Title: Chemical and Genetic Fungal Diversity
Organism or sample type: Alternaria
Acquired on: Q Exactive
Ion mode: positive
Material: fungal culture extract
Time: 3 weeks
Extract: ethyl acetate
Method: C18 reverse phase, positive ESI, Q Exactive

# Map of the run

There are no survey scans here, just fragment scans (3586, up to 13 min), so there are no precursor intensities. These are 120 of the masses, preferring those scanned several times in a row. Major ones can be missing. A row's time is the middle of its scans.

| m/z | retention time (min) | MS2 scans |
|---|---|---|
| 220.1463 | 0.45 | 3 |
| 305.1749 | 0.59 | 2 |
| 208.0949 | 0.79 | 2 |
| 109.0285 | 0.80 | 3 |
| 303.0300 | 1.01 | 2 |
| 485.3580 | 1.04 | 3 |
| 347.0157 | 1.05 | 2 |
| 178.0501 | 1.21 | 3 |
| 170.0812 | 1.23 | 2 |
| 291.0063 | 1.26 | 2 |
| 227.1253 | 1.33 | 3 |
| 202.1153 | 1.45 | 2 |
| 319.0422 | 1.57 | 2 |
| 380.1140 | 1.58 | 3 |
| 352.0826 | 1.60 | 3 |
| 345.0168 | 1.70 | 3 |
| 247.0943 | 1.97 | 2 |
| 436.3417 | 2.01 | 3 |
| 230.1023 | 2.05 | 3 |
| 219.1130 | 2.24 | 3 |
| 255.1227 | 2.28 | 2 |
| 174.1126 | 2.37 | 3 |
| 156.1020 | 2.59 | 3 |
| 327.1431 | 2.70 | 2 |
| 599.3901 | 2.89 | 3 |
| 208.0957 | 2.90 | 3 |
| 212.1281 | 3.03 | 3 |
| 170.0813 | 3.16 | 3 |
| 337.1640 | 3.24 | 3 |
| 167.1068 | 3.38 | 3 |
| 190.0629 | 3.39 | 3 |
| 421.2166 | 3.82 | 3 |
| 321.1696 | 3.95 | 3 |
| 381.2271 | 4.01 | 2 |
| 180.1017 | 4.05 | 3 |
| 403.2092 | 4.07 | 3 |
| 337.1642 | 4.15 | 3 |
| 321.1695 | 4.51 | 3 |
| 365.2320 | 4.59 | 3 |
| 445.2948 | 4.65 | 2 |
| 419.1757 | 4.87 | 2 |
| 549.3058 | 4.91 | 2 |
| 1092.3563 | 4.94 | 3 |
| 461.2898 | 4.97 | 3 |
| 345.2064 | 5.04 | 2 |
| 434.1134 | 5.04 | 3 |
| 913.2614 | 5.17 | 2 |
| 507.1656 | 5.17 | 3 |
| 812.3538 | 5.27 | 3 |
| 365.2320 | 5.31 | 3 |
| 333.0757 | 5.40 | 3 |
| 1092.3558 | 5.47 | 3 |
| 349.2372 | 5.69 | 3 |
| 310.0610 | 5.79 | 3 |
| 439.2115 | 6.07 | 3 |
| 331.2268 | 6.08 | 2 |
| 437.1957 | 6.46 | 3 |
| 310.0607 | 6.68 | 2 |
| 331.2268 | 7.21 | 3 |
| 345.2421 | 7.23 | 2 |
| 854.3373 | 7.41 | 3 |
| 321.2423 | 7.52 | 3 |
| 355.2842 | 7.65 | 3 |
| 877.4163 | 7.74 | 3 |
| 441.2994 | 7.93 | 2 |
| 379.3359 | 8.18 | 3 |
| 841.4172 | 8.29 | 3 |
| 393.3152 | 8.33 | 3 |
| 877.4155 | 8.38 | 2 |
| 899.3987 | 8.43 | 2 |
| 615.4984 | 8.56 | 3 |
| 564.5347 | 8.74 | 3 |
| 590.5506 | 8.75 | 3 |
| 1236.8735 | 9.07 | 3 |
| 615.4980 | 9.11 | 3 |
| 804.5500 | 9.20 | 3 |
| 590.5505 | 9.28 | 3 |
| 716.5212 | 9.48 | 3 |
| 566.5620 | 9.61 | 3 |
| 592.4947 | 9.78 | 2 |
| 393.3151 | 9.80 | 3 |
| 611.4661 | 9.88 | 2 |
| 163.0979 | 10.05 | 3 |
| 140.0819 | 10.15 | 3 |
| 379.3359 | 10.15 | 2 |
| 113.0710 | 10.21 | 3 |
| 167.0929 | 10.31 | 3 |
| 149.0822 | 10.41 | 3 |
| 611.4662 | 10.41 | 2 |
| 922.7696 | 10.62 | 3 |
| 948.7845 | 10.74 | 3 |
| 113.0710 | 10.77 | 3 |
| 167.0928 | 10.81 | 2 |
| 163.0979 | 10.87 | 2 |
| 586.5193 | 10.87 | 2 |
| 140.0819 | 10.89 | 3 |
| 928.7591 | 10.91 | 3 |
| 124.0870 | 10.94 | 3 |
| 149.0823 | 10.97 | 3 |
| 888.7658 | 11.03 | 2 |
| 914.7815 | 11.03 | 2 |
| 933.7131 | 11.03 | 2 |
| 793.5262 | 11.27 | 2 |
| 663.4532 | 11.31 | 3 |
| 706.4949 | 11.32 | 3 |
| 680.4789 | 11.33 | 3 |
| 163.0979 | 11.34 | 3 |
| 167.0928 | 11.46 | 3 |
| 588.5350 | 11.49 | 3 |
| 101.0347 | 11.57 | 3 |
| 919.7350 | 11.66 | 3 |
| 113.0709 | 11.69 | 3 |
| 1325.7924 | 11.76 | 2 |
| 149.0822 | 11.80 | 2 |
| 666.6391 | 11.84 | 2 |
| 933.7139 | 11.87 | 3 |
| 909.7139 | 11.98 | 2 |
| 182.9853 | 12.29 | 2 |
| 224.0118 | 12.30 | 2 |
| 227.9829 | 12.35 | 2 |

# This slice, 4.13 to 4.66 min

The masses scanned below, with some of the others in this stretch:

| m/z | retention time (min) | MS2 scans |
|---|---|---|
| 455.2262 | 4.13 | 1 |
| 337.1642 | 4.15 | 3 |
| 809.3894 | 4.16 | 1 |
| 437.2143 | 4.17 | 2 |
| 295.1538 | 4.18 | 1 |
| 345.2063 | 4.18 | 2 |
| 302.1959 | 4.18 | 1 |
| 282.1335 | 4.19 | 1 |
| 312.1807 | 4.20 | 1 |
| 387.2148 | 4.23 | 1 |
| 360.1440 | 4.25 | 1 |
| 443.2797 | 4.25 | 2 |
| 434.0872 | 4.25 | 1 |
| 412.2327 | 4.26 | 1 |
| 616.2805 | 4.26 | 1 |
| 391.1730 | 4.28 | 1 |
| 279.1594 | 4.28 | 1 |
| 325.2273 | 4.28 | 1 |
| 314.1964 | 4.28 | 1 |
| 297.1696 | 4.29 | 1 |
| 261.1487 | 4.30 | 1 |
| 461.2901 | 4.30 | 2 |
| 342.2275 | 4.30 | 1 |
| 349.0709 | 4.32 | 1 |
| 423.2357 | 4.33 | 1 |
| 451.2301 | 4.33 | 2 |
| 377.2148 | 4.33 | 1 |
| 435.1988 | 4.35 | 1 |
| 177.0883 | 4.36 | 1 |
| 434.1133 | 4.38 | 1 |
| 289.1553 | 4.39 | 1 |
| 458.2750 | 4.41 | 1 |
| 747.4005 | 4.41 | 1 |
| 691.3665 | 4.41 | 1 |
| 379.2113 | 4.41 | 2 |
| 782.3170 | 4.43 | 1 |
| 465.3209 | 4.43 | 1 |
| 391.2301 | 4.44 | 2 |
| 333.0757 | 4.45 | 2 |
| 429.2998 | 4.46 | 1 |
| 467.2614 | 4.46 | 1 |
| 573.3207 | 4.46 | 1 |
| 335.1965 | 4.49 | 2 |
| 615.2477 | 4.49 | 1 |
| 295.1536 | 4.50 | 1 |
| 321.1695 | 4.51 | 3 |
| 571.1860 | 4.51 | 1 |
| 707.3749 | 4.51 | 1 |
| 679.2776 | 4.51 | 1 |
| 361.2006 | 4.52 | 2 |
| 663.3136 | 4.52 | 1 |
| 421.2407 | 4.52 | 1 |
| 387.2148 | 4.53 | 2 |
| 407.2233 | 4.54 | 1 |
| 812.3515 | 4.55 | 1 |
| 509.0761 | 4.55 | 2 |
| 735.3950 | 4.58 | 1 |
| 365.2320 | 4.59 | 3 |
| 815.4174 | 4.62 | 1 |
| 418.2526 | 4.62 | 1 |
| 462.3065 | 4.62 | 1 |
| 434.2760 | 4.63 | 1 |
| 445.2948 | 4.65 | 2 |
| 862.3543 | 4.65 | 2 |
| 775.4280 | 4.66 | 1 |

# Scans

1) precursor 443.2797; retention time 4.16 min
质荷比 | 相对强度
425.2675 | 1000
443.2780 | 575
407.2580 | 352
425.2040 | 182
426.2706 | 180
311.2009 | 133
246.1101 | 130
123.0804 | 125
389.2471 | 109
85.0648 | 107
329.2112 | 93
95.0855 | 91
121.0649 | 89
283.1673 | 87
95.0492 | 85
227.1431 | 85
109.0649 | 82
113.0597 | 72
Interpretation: Ion formula C27H39O5+; adduct and structure open.
Peak assignments:
  85.0648 = C5H9O+
  95.0492 = C6H7O+
  95.0855 = C7H11+
  109.0649 = C7H9O+
  113.0597 = C6H9O2+
  121.0649 = C8H9O+
  123.0804 = C8H11O+
  227.1431 = C16H19O+
  311.2009 = C21H27O2+
  329.2112 = C21H29O3+
  389.2471 = C27H33O2+
  407.2580 = C27H35O3+
  425.2675 = C27H37O4+
  443.2780 = precursor

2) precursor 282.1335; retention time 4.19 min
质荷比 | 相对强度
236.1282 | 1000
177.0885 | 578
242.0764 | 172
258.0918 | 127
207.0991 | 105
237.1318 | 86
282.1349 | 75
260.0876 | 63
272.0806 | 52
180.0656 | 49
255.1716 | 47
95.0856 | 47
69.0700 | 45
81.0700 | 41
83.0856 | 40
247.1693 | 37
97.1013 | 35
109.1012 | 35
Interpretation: C14H20NO5+; most likely C14H19NO5 as [M+H]+. No structure assigned.
Peak assignments:
  69.0700 = C5H9+
  81.0700 = C6H9+
  95.0856 = C7H11+
  180.0656 = C9H10NO3+
  236.1282 = C13H18NO3+
  282.1349 = precursor

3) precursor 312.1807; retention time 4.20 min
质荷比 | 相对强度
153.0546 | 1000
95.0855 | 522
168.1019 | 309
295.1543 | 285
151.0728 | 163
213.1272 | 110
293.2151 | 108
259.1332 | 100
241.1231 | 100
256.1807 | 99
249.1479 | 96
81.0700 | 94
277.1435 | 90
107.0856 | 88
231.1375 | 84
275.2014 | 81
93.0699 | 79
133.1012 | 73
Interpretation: Ion formula C16H26NO5+; adduct and structure open.
Peak assignments:
  81.0700 = C6H9+
  93.0699 = C7H9+
  95.0855 = C7H11+
  107.0856 = C8H11+
  133.1012 = C10H13+
  153.0546 = C8H9O3+
  168.1019 = C9H14NO2+
  213.1272 = C15H17O+
  231.1375 = C15H19O2+
  241.1231 = C16H17O2+
  249.1479 = C15H21O3+
  259.1332 = C16H19O3+
  277.1435 = C16H21O4+
  295.1543 = C16H23O5+

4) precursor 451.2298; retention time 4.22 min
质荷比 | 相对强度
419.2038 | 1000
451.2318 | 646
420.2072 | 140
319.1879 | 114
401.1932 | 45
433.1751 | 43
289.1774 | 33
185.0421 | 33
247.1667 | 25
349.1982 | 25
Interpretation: C22H36NaO8+; most likely C22H36O8 as [M+Na]+. No structure assigned.
Peak assignments:
  319.1879 = C17H28NaO4+
  419.2038 = C21H32NaO7+
  451.2318 = precursor

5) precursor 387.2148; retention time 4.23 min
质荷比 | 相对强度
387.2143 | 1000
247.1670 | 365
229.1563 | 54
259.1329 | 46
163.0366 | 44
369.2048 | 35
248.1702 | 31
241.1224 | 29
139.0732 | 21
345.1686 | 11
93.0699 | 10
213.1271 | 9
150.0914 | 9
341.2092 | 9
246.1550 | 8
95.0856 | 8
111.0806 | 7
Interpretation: C21H32NaO5+; most likely C21H32O5 as [M+Na]+. No structure assigned.
Peak assignments:
  139.0732 = C6H12NaO2+
  163.0366 = C7H8NaO3+
  229.1563 = C14H22NaO+
  247.1670 = C14H24NaO2+
  259.1329 = C16H19O3+
  369.2048 = C21H30NaO4+
  387.2143 = precursor
Ranked candidates for C21H32O5 [M+Na]+:
  Talarolutin B, CC1CC(=O)C2=C(O1)OC1(C)CCC3C(C)(C)C(O)CC(O)C3(C)C1C2, p=0.20
  Tricycloalternarene 6a, CC(CCC(O)C(C)(C)O)C1=CCC2(C)OC3=C(CC12)C(=O)CCC3O, p=0.11
  Tricycloalternarene E, CC(CO)CCCC(C)C1=CCC2(C)OC3=C(CC12O)C(=O)C(O)CC3, p=0.11
  Tricycloalternarene 6b, CC(CCC(O)C(C)(C)O)C1=CCC2(C)OC3=C(CC12)C(=O)C(O)CC3, p=0.08
  something else, p=0.50

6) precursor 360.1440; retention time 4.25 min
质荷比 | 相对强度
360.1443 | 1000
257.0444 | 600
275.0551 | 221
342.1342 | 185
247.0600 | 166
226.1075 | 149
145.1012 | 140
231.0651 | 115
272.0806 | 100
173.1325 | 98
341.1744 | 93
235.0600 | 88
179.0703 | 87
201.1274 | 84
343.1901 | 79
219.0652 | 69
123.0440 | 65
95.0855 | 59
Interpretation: C19H22NO6+; most likely C19H21NO6 as [M+H]+. No structure assigned.
Peak assignments:
  95.0855 = C7H11+
  123.0440 = C7H7O2+
  145.1012 = C11H13+
  173.1325 = C13H17+
  179.0703 = C10H11O3+
  201.1274 = C14H17O+
  219.0652 = C12H11O4+
  226.1075 = C11H16NO4+
  231.0651 = C13H11O4+
  235.0600 = C12H11O5+
  247.0600 = C13H11O5+
  257.0444 = C14H9O5+
  275.0551 = C14H11O6+
  342.1342 = C19H20NO5+
  360.1443 = precursor

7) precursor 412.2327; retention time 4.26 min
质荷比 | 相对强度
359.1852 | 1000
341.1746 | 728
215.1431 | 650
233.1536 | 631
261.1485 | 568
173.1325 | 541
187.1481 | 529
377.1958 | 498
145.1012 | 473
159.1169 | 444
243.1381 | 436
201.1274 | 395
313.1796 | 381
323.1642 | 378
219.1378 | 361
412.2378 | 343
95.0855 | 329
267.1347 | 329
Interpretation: C21H34NO7+; most likely C21H30O7 as [M+NH4]+. No structure assigned.
Peak assignments:
  95.0855 = C7H11+
  145.1012 = C11H13+
  159.1169 = C12H15+
  173.1325 = C13H17+
  187.1481 = C14H19+
  201.1274 = C14H17O+
  215.1431 = C15H19O+
  219.1378 = C14H19O2+
  233.1536 = C15H21O2+
  261.1485 = C16H21O3+
  313.1796 = C20H25O3+
  323.1642 = C21H23O3+
  341.1746 = C21H25O4+
  359.1852 = C21H27O5+
  377.1958 = C21H29O6+
  412.2378 = precursor

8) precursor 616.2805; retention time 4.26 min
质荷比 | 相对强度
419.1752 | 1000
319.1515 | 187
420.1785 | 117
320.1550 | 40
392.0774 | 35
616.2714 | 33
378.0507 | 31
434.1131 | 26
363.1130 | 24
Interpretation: Ranked ion formulas (unconfirmed): C29H48NO9P2+ 0.18.

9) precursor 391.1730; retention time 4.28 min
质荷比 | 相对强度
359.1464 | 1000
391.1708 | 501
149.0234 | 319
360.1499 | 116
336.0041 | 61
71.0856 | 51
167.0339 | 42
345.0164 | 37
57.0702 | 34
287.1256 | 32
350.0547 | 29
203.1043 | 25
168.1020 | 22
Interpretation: C19H28NaO7+; most likely C19H28O7 as [M+Na]+. No structure assigned.
Peak assignments:
  71.0856 = C5H11+
  149.0234 = C8H5O3+
  167.0339 = C8H7O4+
  359.1464 = C18H24NaO6+
  391.1708 = precursor

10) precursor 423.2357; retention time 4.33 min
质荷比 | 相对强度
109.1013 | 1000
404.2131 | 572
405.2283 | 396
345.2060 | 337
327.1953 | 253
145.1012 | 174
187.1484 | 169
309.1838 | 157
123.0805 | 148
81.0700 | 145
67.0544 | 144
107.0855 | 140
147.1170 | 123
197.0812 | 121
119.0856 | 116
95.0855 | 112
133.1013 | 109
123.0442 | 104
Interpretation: C21H36NaO7+; most likely C21H36O7 as [M+Na]+. No structure assigned. A better scan would help confirm this.
Peak assignments:
  67.0544 = C5H7+
  81.0700 = C6H9+
  95.0855 = C7H11+
  107.0855 = C8H11+
  109.1013 = C8H13+
  119.0856 = C9H11+
  123.0442 = C7H7O2+
  123.0805 = C8H11O+
  133.1013 = C10H13+
  145.1012 = C11H13+
  147.1170 = C11H15+
  187.1484 = C14H19+
  197.0812 = C10H13O4+
  327.1953 = C21H27O3+
  345.2060 = C21H29O4+

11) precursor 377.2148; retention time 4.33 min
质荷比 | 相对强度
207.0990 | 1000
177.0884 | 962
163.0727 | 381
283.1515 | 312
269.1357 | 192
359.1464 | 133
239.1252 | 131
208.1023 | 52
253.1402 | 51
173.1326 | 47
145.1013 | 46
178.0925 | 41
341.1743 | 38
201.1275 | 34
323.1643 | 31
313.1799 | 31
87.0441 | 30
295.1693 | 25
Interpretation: [M+H]+ of C14H28N6O6; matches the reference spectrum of COCN(CO)c1nc(N(COC)COC)nc(N(COC)COC)n1.
Peak assignments:
  163.0727 = C6H7N6+
  177.0884 = C7H9N6+
  207.0990 = C8H11N6O+
  253.1402 = C9H21N2O6+
  283.1515 = C11H19N6O3+

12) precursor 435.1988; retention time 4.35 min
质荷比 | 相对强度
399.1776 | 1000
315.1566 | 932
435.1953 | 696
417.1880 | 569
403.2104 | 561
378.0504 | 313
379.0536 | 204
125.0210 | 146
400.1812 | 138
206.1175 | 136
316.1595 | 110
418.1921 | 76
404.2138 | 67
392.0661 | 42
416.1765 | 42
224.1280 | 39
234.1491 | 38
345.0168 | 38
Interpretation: Losses from the precursor: H2O to 417.1880, 2 H2O to 399.1776.

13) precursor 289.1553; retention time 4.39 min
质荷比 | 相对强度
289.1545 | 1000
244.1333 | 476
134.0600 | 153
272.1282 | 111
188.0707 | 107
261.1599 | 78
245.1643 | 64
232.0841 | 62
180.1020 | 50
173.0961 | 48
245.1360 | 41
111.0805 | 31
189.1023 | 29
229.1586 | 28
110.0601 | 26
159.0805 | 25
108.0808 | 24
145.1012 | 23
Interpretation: C16H21N2O3+; most likely C16H20N2O3 as [M+H]+. No structure assigned.
Peak assignments:
  108.0808 = C7H10N+
  110.0601 = C6H8NO+
  111.0805 = C7H11O+
  134.0600 = C8H8NO+
  145.1012 = C11H13+
  159.0805 = C11H11O+
  173.0961 = C12H13O+
  180.1020 = C10H14NO2+
  188.0707 = C11H10NO2+
  189.1023 = C11H13N2O+
  232.0841 = C12H12N2O3+•
  244.1333 = C15H18NO2+
  245.1643 = C15H21N2O+
  261.1599 = C15H21N2O2+
  272.1282 = C16H18NO3+
  289.1545 = precursor

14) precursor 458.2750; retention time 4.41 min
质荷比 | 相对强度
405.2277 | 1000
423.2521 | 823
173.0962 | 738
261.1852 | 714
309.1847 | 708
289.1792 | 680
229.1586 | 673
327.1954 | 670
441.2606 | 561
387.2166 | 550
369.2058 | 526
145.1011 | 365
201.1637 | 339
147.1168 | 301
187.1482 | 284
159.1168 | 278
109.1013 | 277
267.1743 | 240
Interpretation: C23H40NO8+; most likely C23H36O8 as [M+NH4]+. No structure assigned.
Peak assignments:
  109.1013 = C8H13+
  145.1011 = C11H13+
  147.1168 = C11H15+
  159.1168 = C12H15+
  173.0962 = C12H13O+
  187.1482 = C14H19+
  201.1637 = C15H21+
  229.1586 = C16H21O+
  261.1852 = C17H25O2+
  309.1847 = C21H25O2+
  327.1954 = C21H27O3+
  369.2058 = C23H29O4+
  387.2166 = C23H31O5+
  405.2277 = C23H33O6+

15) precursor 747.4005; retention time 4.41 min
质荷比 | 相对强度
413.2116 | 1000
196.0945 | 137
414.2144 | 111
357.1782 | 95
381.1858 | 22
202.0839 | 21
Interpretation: Ranked ion formulas (unconfirmed): C46H55N2O7+ 0.17.

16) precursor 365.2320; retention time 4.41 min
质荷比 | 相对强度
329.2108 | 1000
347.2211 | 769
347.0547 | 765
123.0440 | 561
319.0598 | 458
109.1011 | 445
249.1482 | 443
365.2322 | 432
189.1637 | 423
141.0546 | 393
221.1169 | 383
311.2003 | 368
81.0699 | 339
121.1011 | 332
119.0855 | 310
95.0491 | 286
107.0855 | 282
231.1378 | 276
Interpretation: C21H33O5+; most likely C21H32O5 as [M+H]+. No structure assigned.
Peak assignments:
  81.0699 = C6H9+
  95.0491 = C6H7O+
  107.0855 = C8H11+
  109.1011 = C8H13+
  119.0855 = C9H11+
  121.1011 = C9H13+
  123.0440 = C7H7O2+
  141.0546 = C7H9O3+
  189.1637 = C14H21+
  221.1169 = C13H17O3+
  231.1378 = C15H19O2+
  249.1482 = C15H21O3+
  311.2003 = C21H27O2+
  329.2108 = C21H29O3+
  347.2211 = C21H31O4+
  365.2322 = precursor

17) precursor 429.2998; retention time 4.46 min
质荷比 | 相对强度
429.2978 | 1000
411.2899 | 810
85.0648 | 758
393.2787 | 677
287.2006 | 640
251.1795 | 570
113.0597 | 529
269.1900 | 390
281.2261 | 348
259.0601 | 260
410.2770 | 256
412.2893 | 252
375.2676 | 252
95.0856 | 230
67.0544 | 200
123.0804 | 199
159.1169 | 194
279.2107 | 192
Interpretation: Ion formula C27H41O4+; adduct and structure open.
Peak assignments:
  67.0544 = C5H7+
  85.0648 = C5H9O+
  95.0856 = C7H11+
  113.0597 = C6H9O2+
  123.0804 = C8H11O+
  159.1169 = C12H15+
  251.1795 = C19H23+
  269.1900 = C19H25O+
  279.2107 = C21H27+
  281.2261 = C21H29+
  287.2006 = C19H27O2+
  375.2676 = C27H35O+
  393.2787 = C27H37O2+
  411.2899 = C27H39O3+
  429.2978 = precursor

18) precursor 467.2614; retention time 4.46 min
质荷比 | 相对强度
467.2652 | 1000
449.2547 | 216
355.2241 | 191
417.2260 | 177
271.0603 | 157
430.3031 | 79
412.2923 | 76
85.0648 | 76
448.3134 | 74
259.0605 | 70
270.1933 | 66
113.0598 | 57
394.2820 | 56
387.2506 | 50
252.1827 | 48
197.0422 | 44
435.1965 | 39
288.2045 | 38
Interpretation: By mass alone: 113.0598 C6H9O2+, 85.0648 C5H9O+.

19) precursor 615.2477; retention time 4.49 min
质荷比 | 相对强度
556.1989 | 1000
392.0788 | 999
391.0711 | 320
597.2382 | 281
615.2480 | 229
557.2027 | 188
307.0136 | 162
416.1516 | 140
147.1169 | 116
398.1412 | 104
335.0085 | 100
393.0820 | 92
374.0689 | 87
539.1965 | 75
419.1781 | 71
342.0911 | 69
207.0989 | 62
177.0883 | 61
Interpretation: Losses from the precursor: H2O to 597.2382. By mass alone: 147.1169 C11H15+.

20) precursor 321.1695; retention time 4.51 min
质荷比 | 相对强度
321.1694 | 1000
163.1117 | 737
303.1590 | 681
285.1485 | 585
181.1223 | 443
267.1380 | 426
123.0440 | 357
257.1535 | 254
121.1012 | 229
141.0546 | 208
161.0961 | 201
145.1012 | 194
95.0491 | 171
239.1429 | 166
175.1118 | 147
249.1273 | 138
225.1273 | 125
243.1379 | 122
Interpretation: C18H25O5+; most likely C18H24O5 as [M+H]+. No structure assigned.
Peak assignments:
  95.0491 = C6H7O+
  121.1012 = C9H13+
  123.0440 = C7H7O2+
  141.0546 = C7H9O3+
  145.1012 = C11H13+
  161.0961 = C11H13O+
  163.1117 = C11H15O+
  175.1118 = C12H15O+
  181.1223 = C11H17O2+
  225.1273 = C16H17O+
  239.1429 = C17H19O+
  243.1379 = C16H19O2+
  249.1273 = C18H17O+
  257.1535 = C17H21O2+
  267.1380 = C18H19O2+
  285.1485 = C18H21O3+
  303.1590 = C18H23O4+
  321.1694 = precursor
Ranked candidates for C18H24O5 [M+H]+:
  CC12CCC3C(CCC4(O)C(O)C(=O)C=CC34O)C1CCC2=O, p=0.04
  Tricycloalternarene L, CC(CCC(=O)O)C1=CCC2(C)OC3=C(CC12)C(=O)CCC3O, p=0.03
  Tricycloalternarene a, CC(CCC(=O)O)C1=CCC2(C)OC3=C(CC12)C(=O)C(O)CC3, p=0.03
  something else, p=0.90

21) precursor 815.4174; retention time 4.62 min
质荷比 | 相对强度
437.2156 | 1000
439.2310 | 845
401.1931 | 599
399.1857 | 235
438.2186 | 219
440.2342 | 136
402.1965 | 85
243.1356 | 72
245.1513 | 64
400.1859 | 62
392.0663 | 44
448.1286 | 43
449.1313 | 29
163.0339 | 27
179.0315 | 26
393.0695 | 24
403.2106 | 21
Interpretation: Best ion formula, uncertain: C42H64NaO14+. A better scan would help confirm this.
Peak assignments:
  243.1356 = C14H20NaO2+
  245.1513 = C14H22NaO2+
  399.1857 = C16H31O11+
  401.1931 = C21H30NaO6+
  437.2156 = C21H34NaO8+
  439.2310 = C21H36NaO8+

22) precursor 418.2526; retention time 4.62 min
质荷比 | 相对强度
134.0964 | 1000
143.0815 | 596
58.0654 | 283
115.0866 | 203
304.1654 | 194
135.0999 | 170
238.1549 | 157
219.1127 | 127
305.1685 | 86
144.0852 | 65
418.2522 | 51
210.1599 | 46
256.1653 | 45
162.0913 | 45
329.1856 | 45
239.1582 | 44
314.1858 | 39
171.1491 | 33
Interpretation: C22H33N4O4+; most likely C22H32N4O4 as [M+H]+. No structure assigned. What was isolated is the M+1 isotope of that ion.

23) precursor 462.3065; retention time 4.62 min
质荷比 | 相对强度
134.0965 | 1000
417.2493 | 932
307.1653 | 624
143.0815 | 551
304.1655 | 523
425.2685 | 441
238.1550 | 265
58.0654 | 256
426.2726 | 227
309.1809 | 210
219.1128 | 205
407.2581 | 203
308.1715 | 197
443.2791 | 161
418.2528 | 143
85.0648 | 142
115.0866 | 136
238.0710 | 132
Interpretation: Losses from the precursor: C2H7N to 417.2493. By mass alone: 143.0815 C6H11N2O2+, 134.0965 C9H12N+, 115.0866 C5H11N2O+, 85.0648 C5H9O+, 58.0654 C3H8N+.

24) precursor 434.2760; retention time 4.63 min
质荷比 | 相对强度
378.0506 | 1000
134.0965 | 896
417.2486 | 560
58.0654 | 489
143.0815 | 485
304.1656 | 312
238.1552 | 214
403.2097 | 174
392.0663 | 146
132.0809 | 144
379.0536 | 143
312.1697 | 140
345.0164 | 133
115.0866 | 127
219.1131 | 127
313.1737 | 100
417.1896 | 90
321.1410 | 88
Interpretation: C22H36N5O4+; most likely C22H32N4O4 as [M+NH4]+. No structure assigned. Class: Carboxylic acids and derivatives.
Peak assignments:
  58.0654 = C3H8N+
  115.0866 = C5H11N2O+
  132.0809 = C9H10N+
  134.0965 = C9H12N+
  143.0815 = C6H11N2O2+
  219.1131 = C12H15N2O2+
  238.1552 = C12H20N3O2+
  304.1656 = C16H22N3O3+
  313.1737 = C13H23N5O4+•
  417.2486 = C22H33N4O4+

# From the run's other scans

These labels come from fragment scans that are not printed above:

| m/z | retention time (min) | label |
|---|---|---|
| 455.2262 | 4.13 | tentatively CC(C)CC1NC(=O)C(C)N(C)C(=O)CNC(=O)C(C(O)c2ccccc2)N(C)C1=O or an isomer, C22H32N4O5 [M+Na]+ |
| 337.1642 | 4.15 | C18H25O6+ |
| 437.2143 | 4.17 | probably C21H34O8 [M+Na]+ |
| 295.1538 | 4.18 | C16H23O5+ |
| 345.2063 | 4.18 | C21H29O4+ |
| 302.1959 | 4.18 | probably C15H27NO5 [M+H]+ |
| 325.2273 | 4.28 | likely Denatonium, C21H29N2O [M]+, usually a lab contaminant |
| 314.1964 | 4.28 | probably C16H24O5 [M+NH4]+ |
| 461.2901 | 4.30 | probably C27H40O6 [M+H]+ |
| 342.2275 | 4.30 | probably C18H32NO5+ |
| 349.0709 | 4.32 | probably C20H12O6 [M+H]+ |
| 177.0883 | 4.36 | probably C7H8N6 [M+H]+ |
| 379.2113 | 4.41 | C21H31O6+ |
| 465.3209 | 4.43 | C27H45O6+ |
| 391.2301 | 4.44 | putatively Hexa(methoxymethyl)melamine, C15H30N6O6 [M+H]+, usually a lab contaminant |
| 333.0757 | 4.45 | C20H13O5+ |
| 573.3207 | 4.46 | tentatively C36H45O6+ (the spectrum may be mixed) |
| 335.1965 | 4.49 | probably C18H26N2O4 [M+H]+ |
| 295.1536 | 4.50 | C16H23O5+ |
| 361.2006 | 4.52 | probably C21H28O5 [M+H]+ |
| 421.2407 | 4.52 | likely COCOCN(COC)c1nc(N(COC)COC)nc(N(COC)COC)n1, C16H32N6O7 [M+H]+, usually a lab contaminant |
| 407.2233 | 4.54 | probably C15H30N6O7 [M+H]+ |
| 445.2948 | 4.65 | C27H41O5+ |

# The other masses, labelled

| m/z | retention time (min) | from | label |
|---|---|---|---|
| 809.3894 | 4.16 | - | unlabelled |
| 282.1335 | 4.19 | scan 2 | probably C14H19NO5 [M+H]+ |
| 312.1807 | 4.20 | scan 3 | C16H26NO5+ |
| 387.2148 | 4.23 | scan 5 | probably C21H32O5 [M+Na]+ |
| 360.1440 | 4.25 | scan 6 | probably C19H21NO6 [M+H]+ |
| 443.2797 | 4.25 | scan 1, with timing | probably [M+H-H2O]+ of the molecule that gives 461.2901 (C27H40O6) |
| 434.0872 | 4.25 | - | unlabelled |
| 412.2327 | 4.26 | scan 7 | probably C21H30O7 [M+NH4]+ |
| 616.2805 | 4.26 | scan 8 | unlabelled |
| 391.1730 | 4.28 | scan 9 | probably C19H28O7 [M+Na]+ |
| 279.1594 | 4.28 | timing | probably [M+H-H2O]+ of the molecule that gives 314.1964 (C16H24O5) |
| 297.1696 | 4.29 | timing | probably [M+H]+ of the molecule that gives 314.1964 (C16H24O5) |
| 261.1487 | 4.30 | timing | probably [M+H-2H2O]+ of the molecule that gives 314.1964 (C16H24O5) |
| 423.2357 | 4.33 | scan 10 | probably C21H36O7 [M+Na]+ |
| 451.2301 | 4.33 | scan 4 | probably C22H36O8 [M+Na]+ |
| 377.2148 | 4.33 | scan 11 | putatively COCN(CO)c1nc(N(COC)COC)nc(N(COC)COC)n1, C14H28N6O6 [M+H]+, usually a lab contaminant |
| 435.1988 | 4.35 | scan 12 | unlabelled |
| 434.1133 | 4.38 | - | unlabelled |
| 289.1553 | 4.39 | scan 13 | probably C16H20N2O3 [M+H]+ |
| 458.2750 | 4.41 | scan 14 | probably C23H36O8 [M+NH4]+ |
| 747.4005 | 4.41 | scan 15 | unlabelled |
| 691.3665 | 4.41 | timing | probably [2M+Na]+ of the molecule that gives 335.1965 (C18H26N2O4) |
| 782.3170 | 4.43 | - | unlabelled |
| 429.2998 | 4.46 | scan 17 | C27H41O4+ |
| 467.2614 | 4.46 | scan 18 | unlabelled |
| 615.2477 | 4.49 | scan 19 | unlabelled |
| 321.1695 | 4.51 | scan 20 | probably C18H24O5 [M+H]+ |
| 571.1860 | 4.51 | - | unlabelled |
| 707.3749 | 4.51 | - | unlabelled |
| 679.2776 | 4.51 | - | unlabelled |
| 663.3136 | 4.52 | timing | probably [2M+Na]+ of the molecule that gives 321.1695 (C18H24O5) |
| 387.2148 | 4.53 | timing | probably [M+Na]+ of the molecule that gives 365.2320 (C21H32O5) |
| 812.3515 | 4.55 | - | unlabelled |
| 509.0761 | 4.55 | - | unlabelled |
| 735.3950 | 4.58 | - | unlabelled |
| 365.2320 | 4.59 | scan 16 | probably C21H32O5 [M+H]+ |
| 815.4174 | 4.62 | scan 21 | tentatively C42H64NaO14+ |
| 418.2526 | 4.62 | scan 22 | perhaps an isotope peak of C22H33N4O4+ |
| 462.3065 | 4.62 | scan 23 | unlabelled |
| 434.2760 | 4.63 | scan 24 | probably C22H32N4O4 [M+NH4]+ |
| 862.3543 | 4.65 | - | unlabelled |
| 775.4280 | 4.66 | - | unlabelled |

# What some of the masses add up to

- At 4.28 min, 4 masses probably come from one molecule, C16H24O5: 314.1964 [M+NH4]+, 297.1696 [M+H]+, 279.1594 [M+H-H2O]+ and 261.1487 [M+H-2H2O]+.
- At 4.30 min, 2 masses probably come from one molecule, C27H40O6: 461.2901 [M+H]+ and 443.2797 [M+H-H2O]+.
- At 4.49 min, 2 masses probably come from one molecule, C18H26N2O4: 335.1965 [M+H]+ and 691.3665 [2M+Na]+.
- At 4.51 min, 2 masses probably come from one molecule, C18H24O5: 321.1695 [M+H]+ and 663.3136 [2M+Na]+.
- At 4.59 min, 2 masses probably come from one molecule, C21H32O5: 365.2320 [M+H]+ and 387.2148 [M+Na]+.